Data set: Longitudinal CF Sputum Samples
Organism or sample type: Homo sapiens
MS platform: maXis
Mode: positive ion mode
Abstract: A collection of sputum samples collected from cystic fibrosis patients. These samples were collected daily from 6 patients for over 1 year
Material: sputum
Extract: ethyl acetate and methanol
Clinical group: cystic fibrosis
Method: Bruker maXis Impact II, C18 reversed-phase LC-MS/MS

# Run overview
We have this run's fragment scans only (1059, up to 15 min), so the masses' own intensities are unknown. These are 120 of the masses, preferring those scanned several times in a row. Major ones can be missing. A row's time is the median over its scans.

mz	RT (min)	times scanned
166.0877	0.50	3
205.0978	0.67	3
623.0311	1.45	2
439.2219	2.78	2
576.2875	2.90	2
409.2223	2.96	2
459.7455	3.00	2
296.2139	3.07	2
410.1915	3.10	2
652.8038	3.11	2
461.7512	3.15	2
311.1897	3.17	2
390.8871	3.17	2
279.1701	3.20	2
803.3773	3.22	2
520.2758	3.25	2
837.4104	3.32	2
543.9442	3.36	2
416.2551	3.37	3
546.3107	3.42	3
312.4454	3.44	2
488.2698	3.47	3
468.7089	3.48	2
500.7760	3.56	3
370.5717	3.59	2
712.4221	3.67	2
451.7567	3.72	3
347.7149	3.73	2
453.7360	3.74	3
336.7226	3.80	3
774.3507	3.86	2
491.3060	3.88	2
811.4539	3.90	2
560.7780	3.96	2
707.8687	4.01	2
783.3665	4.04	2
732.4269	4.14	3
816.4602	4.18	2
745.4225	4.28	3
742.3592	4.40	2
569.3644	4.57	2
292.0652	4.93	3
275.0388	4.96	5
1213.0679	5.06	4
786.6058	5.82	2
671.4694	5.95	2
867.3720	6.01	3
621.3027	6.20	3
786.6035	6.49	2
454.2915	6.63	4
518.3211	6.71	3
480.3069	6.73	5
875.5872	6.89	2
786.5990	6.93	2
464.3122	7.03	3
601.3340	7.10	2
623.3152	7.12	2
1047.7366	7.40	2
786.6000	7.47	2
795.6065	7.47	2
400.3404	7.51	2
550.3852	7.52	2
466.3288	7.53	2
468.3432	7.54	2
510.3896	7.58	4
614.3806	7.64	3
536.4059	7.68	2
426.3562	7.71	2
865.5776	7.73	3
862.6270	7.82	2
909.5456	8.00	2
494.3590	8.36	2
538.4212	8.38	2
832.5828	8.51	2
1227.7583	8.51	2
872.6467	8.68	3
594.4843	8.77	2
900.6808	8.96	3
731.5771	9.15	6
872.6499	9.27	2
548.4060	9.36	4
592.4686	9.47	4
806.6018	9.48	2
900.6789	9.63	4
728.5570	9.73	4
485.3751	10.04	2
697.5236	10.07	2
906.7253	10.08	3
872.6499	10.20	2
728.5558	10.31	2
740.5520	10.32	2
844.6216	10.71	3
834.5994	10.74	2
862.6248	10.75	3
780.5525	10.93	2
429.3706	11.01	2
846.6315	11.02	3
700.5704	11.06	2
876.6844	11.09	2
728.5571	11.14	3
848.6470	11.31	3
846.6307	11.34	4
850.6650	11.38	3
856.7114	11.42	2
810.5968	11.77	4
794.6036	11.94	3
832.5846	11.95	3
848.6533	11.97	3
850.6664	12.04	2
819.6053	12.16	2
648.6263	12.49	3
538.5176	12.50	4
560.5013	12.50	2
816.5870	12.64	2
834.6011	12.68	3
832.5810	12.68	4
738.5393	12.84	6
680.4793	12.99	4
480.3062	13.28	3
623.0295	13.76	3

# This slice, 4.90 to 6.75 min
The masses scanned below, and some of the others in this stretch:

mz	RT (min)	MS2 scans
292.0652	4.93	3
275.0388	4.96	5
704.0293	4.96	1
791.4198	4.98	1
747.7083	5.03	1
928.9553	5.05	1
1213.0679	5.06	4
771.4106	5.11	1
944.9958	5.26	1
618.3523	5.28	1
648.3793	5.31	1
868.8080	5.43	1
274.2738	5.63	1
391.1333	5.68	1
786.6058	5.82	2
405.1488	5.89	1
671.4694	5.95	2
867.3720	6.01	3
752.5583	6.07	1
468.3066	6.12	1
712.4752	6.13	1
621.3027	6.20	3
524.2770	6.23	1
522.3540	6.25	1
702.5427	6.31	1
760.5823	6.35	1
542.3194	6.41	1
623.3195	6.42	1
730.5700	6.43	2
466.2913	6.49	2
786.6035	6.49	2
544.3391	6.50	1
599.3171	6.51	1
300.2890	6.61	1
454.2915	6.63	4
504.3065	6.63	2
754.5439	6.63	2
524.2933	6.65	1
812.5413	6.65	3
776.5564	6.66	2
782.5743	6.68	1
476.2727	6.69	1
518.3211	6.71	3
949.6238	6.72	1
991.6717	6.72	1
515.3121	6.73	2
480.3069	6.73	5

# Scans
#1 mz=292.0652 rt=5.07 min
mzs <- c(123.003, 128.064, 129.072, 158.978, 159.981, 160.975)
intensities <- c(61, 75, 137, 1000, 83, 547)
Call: Ion formula C16H16Cl2N+; adduct and structure open. Likely class: Tetralins.
Annotated peaks:
129.072 C10H9+
158.978 C7H5Cl2+

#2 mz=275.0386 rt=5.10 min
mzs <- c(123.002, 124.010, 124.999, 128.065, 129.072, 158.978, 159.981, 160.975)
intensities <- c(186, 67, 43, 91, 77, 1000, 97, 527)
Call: Ion formula C16H13Cl2+; adduct and structure open. Another ion of the same compound would help confirm this.
Annotated peaks:
158.978 C7H5Cl2+

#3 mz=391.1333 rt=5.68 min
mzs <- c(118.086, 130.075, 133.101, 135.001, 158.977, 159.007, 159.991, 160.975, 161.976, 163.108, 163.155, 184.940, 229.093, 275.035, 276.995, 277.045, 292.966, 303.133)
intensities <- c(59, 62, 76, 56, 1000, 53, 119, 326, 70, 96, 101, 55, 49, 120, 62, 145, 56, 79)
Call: C21H25Cl2N2O+; most likely C21H24Cl2N2O as [M+H]+. No structure assigned. This scan alone may not settle the call.
Annotated peaks:
133.101 C10H13+
135.001 C8H4Cl+
158.977 C7H5Cl2+
276.995 C13H7Cl2N2O+
277.045 C15H13Cl2N+•

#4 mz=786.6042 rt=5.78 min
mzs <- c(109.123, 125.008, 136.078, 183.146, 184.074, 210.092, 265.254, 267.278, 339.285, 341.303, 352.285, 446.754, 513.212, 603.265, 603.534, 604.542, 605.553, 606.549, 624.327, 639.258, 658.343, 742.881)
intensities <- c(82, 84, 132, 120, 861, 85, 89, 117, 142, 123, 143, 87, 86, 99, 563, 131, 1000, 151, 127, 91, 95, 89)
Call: Tentative composition C44H85NO8P+. This scan alone may not settle the call.
Annotated peaks:
184.074 C5H15NO4P+
210.092 C14H12NO+
265.254 C18H33O+
352.285 C21H38NO3+
605.553 C39H73O4+
606.549 C38H72NO4+

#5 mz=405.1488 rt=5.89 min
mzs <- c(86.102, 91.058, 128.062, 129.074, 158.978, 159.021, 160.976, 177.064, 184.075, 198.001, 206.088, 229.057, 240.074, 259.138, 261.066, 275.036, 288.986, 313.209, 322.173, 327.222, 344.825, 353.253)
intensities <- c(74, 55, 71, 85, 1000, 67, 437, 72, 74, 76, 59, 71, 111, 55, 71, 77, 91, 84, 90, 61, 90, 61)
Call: Tentative composition C22H27Cl2N2O+.
Annotated peaks:
158.978 C7H5Cl2+
229.057 C12H15Cl2+

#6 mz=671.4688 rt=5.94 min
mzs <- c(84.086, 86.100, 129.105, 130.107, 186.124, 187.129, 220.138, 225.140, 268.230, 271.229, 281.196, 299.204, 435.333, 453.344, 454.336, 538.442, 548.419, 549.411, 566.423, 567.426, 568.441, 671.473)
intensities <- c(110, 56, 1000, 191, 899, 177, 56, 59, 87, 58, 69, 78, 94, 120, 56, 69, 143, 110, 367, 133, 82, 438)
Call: C33H63N6O8+; most likely C33H62N6O8 as [M+H]+. No structure assigned.
Annotated peaks:
225.140 C15H17N2+
268.230 C16H30NO2+
271.229 C16H31O3+
549.411 C28H57N2O8+
566.423 C31H56N3O6+
671.473 C33H63N6O8+ precursor

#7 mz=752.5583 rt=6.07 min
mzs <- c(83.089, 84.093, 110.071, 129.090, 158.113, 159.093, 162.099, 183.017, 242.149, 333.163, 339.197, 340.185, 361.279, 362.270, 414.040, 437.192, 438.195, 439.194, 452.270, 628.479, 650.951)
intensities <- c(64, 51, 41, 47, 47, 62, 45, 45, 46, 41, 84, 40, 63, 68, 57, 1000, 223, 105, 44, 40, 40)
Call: Tentative composition C43H79NO7P+. Some main peaks are unassigned, so the spectrum may be mixed.

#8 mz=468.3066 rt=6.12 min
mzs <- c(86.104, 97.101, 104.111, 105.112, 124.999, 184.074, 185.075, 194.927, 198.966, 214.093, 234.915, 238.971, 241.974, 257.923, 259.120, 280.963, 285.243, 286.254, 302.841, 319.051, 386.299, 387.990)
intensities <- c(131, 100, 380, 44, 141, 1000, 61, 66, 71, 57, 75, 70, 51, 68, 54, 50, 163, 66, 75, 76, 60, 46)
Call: Tentative composition C22H47NO7P+. Likely class: Glycerophospholipids. This scan alone may not settle the call.
Annotated peaks:
184.074 C5H15NO4P+
285.243 C17H33O3+
286.254 C20H32N+

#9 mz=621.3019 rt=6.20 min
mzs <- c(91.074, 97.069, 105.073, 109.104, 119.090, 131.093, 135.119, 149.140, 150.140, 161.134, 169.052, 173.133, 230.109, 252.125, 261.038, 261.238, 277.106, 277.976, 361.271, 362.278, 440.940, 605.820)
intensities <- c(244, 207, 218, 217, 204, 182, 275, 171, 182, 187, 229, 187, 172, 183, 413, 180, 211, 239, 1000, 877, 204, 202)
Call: Tentative composition C29H50O12P+.

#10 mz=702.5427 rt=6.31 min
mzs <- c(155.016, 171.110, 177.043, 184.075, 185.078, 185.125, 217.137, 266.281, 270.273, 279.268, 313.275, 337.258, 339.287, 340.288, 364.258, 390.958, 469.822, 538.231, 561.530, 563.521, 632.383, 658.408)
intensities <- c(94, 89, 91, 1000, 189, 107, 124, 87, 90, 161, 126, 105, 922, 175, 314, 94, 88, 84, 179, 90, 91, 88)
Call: Tentative composition C39H77NO7P+.

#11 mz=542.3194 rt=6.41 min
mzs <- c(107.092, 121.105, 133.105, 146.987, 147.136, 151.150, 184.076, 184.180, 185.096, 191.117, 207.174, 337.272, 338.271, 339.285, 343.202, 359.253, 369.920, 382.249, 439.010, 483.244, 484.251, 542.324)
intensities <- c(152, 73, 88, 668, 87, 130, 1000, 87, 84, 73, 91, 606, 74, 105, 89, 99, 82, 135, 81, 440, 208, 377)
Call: Tentative composition C26H50NNaO7P+. Likely class: Glycerophospholipids.
Annotated peaks:
151.150 C11H19+
207.174 C12H24NaO+
337.272 C19H38NaO3+
343.202 C16H33NaO4P+
382.249 C19H38NNaO3P+
542.324 C26H50NNaO7P+ precursor

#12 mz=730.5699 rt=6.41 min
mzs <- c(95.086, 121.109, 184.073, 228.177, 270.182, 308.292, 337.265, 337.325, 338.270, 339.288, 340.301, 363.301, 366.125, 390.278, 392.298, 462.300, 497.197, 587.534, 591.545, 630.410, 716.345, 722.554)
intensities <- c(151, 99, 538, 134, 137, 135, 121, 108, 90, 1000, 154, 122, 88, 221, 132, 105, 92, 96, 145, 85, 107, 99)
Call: Tentative composition C41H81NO7P+. This scan alone may not settle the call.

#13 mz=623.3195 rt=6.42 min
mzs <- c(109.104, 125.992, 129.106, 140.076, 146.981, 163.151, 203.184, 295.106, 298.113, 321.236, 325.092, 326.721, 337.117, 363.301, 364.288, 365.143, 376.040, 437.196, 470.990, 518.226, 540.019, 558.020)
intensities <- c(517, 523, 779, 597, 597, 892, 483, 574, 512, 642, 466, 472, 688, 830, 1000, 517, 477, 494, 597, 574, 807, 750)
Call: Tentative composition C29H52O12P+. This scan alone may not settle the call.

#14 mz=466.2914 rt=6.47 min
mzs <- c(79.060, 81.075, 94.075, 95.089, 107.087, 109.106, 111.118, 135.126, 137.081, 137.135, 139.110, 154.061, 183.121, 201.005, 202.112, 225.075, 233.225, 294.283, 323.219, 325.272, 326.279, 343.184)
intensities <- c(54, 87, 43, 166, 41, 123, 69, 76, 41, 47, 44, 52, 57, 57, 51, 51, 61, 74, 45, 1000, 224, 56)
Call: Ion formula C22H45NO7P+; adduct and structure open.

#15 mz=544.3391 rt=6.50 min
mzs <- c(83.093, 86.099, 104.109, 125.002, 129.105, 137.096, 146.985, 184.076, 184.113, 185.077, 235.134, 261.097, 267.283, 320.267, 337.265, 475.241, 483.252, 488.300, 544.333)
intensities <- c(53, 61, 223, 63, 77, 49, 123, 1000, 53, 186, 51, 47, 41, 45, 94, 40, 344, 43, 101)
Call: Probably LPC 20:4, C28H50NO7P, as [M+H]+.
Annotated peaks:
125.002 C2H6O4P+
146.985 C4H4O4P+
184.113 C13H14N+
235.134 C14H19O3+

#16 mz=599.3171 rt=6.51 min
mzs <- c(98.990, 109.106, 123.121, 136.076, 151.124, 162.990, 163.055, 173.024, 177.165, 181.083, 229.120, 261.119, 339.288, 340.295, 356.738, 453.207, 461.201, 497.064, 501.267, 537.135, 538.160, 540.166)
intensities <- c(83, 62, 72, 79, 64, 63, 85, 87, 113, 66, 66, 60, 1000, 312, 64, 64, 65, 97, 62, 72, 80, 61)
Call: Tentative composition C27H52O12P+.

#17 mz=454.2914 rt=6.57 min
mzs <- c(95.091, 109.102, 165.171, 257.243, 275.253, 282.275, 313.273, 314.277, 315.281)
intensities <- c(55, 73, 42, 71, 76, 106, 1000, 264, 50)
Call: Fragments are those of a lysophosphatidylethanolamine. Mass fits LPE 16:0, C21H44NO7P, as [M+H]+. The spectrum gives chain length, not branching or attachment site.
Annotated peaks:
109.102 C8H13+

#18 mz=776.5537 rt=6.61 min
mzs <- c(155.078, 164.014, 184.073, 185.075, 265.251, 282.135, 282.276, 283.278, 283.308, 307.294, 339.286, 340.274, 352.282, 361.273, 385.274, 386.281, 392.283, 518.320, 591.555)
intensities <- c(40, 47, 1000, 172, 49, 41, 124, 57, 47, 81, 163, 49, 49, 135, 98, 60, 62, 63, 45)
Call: Tentative composition C45H79NO7P+. This scan alone may not settle the call.
Annotated peaks:
392.283 C23H38NO4+

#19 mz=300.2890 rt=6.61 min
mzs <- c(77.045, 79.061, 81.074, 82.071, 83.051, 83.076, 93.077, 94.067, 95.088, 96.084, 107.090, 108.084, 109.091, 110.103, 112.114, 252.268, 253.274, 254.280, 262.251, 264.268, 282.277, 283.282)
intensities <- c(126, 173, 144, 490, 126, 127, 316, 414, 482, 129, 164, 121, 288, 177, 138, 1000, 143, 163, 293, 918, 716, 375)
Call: Ion formula C18H38NO2+; adduct and structure open. This scan alone may not settle the call. Some main peaks are unassigned, so the spectrum may be mixed.

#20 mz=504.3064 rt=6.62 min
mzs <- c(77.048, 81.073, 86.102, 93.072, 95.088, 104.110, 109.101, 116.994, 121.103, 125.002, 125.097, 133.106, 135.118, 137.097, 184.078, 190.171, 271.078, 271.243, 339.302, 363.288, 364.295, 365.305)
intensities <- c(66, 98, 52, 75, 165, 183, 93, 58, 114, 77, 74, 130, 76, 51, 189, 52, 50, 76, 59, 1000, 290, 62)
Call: Ion formula C25H47NO7P+; adduct and structure open. This scan alone may not settle the call.

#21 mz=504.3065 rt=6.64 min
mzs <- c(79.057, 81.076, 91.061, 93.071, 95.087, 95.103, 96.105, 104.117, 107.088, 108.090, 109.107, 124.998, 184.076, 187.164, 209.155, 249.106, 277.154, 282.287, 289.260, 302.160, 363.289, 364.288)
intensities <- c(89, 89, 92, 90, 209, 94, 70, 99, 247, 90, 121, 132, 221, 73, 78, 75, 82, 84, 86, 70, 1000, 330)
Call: Ion formula C25H47NO7P+; adduct and structure open. This scan alone may not settle the call.

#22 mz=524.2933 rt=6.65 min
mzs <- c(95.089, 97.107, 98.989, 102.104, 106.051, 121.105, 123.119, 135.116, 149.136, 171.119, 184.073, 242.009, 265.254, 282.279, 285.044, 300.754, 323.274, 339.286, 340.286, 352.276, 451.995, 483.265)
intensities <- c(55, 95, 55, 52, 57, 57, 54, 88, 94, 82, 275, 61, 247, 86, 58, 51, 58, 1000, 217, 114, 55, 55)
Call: Tentative composition C24H47NO9P+. This scan alone may not settle the call.

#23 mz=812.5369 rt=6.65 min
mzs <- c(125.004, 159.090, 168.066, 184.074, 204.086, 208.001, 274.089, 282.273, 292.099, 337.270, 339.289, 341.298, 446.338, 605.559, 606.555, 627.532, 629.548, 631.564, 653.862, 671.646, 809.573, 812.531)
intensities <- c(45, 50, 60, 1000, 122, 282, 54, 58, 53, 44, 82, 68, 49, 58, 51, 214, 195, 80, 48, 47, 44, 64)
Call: Probably PS 38:4, C44H78NO10P, as [M+H]+.
Annotated peaks:
168.066 C8H10NO3+
184.074 C5H15NO4P+
208.001 C5H7NO6P+
274.089 C18H12NO2+
292.099 C18H14NO3+
339.289 C21H39O3+

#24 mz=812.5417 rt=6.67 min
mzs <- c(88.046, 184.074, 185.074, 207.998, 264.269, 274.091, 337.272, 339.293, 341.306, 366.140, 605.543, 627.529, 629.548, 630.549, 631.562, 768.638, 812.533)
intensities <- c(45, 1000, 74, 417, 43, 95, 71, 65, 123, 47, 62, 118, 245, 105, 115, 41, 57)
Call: C44H79NO10P+; most likely C44H78NO10P as [M+H]+. No structure assigned. Likely class: Glycerophospholipids.
Annotated peaks:
184.074 C5H15NO4P+
264.269 C18H34N+
339.293 C21H39O3+
341.306 C21H41O3+

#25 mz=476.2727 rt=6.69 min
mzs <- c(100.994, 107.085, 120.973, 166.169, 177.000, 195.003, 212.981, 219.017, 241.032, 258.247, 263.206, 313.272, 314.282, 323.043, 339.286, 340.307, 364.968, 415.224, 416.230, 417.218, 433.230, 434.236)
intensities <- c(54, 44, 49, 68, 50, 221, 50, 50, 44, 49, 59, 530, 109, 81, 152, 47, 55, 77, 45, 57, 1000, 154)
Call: Comes out with scan 17, and together they fit one molecule, C21H44NO7P, as [M+H]+ there and [M+Na]+ here. That would make the ion C21H44NNaO7P+.

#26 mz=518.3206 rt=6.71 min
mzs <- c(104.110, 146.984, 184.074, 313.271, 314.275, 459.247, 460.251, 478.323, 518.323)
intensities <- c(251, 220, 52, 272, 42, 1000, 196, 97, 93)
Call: Ion formula C24H50NNaO7P+; adduct and structure open. This scan alone may not settle the call.

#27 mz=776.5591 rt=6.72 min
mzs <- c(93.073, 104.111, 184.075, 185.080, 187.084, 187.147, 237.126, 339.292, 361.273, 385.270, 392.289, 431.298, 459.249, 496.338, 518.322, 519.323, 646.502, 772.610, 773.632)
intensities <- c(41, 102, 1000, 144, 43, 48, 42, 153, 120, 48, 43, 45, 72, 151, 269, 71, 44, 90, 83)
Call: Tentative composition C45H79NO7P+. Likely class: Glycerophospholipids.
Annotated peaks:
184.075 C5H15NO4P+
237.126 C10H22O4P+
339.292 C21H39O3+
496.338 C28H49O5P+•
518.322 C30H47O5P+•
646.502 C39H69NO4P+

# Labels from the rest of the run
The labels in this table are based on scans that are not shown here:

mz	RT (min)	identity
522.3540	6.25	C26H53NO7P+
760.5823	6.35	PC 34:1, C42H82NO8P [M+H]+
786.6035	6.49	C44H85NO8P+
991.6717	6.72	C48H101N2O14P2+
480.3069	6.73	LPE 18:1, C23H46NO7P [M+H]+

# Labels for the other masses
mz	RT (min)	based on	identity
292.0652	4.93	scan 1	C16H16Cl2N+
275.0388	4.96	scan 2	probably C16H13Cl2+
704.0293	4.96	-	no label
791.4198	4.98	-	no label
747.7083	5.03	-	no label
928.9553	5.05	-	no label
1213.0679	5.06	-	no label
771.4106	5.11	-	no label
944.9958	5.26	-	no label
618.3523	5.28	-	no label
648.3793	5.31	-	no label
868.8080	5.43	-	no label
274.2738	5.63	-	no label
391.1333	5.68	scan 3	probably C21H24Cl2N2O [M+H]+
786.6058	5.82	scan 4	tentatively C44H85NO8P+
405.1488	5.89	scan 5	tentatively C22H27Cl2N2O+
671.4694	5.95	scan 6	probably C33H62N6O8 [M+H]+
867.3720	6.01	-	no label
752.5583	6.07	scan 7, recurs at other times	tentatively C43H79NO7P+ (the spectrum may be mixed) (perhaps background, or a peak's tail)
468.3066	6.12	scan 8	tentatively C22H47NO7P+
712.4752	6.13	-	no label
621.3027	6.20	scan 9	tentatively C29H50O12P+
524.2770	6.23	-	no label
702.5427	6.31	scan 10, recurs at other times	tentatively C39H77NO7P+ (perhaps background, or a peak's tail)
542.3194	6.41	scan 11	tentatively C26H50NNaO7P+
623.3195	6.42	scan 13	tentatively C29H52O12P+
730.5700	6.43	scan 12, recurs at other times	tentatively C41H81NO7P+ (perhaps background, or a peak's tail)
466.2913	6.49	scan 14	probably C22H45NO7P+
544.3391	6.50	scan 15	likely LPC 20:4, C28H50NO7P [M+H]+
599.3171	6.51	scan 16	tentatively C27H52O12P+
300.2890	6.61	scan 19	probably C18H38NO2+ (the spectrum may be mixed)
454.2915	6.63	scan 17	LPE 16:0, C21H44NO7P [M+H]+
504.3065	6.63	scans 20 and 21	probably C25H47NO7P+
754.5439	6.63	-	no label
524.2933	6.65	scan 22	tentatively C24H47NO9P+
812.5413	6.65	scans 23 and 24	likely PS 38:4, C44H78NO10P [M+H]+
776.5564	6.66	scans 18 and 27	tentatively C45H79NO7P+
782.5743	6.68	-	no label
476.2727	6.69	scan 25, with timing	probably [M+Na]+ of the molecule that gives 454.2915 (LPE 16:0)
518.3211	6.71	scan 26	probably C24H50NNaO7P+
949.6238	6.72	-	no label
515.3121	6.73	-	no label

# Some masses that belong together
- At 6.63 min, 2 masses probably come from one molecule, LPE 16:0 (C21H44NO7P): 454.2915 [M+H]+ and 476.2727 [M+Na]+.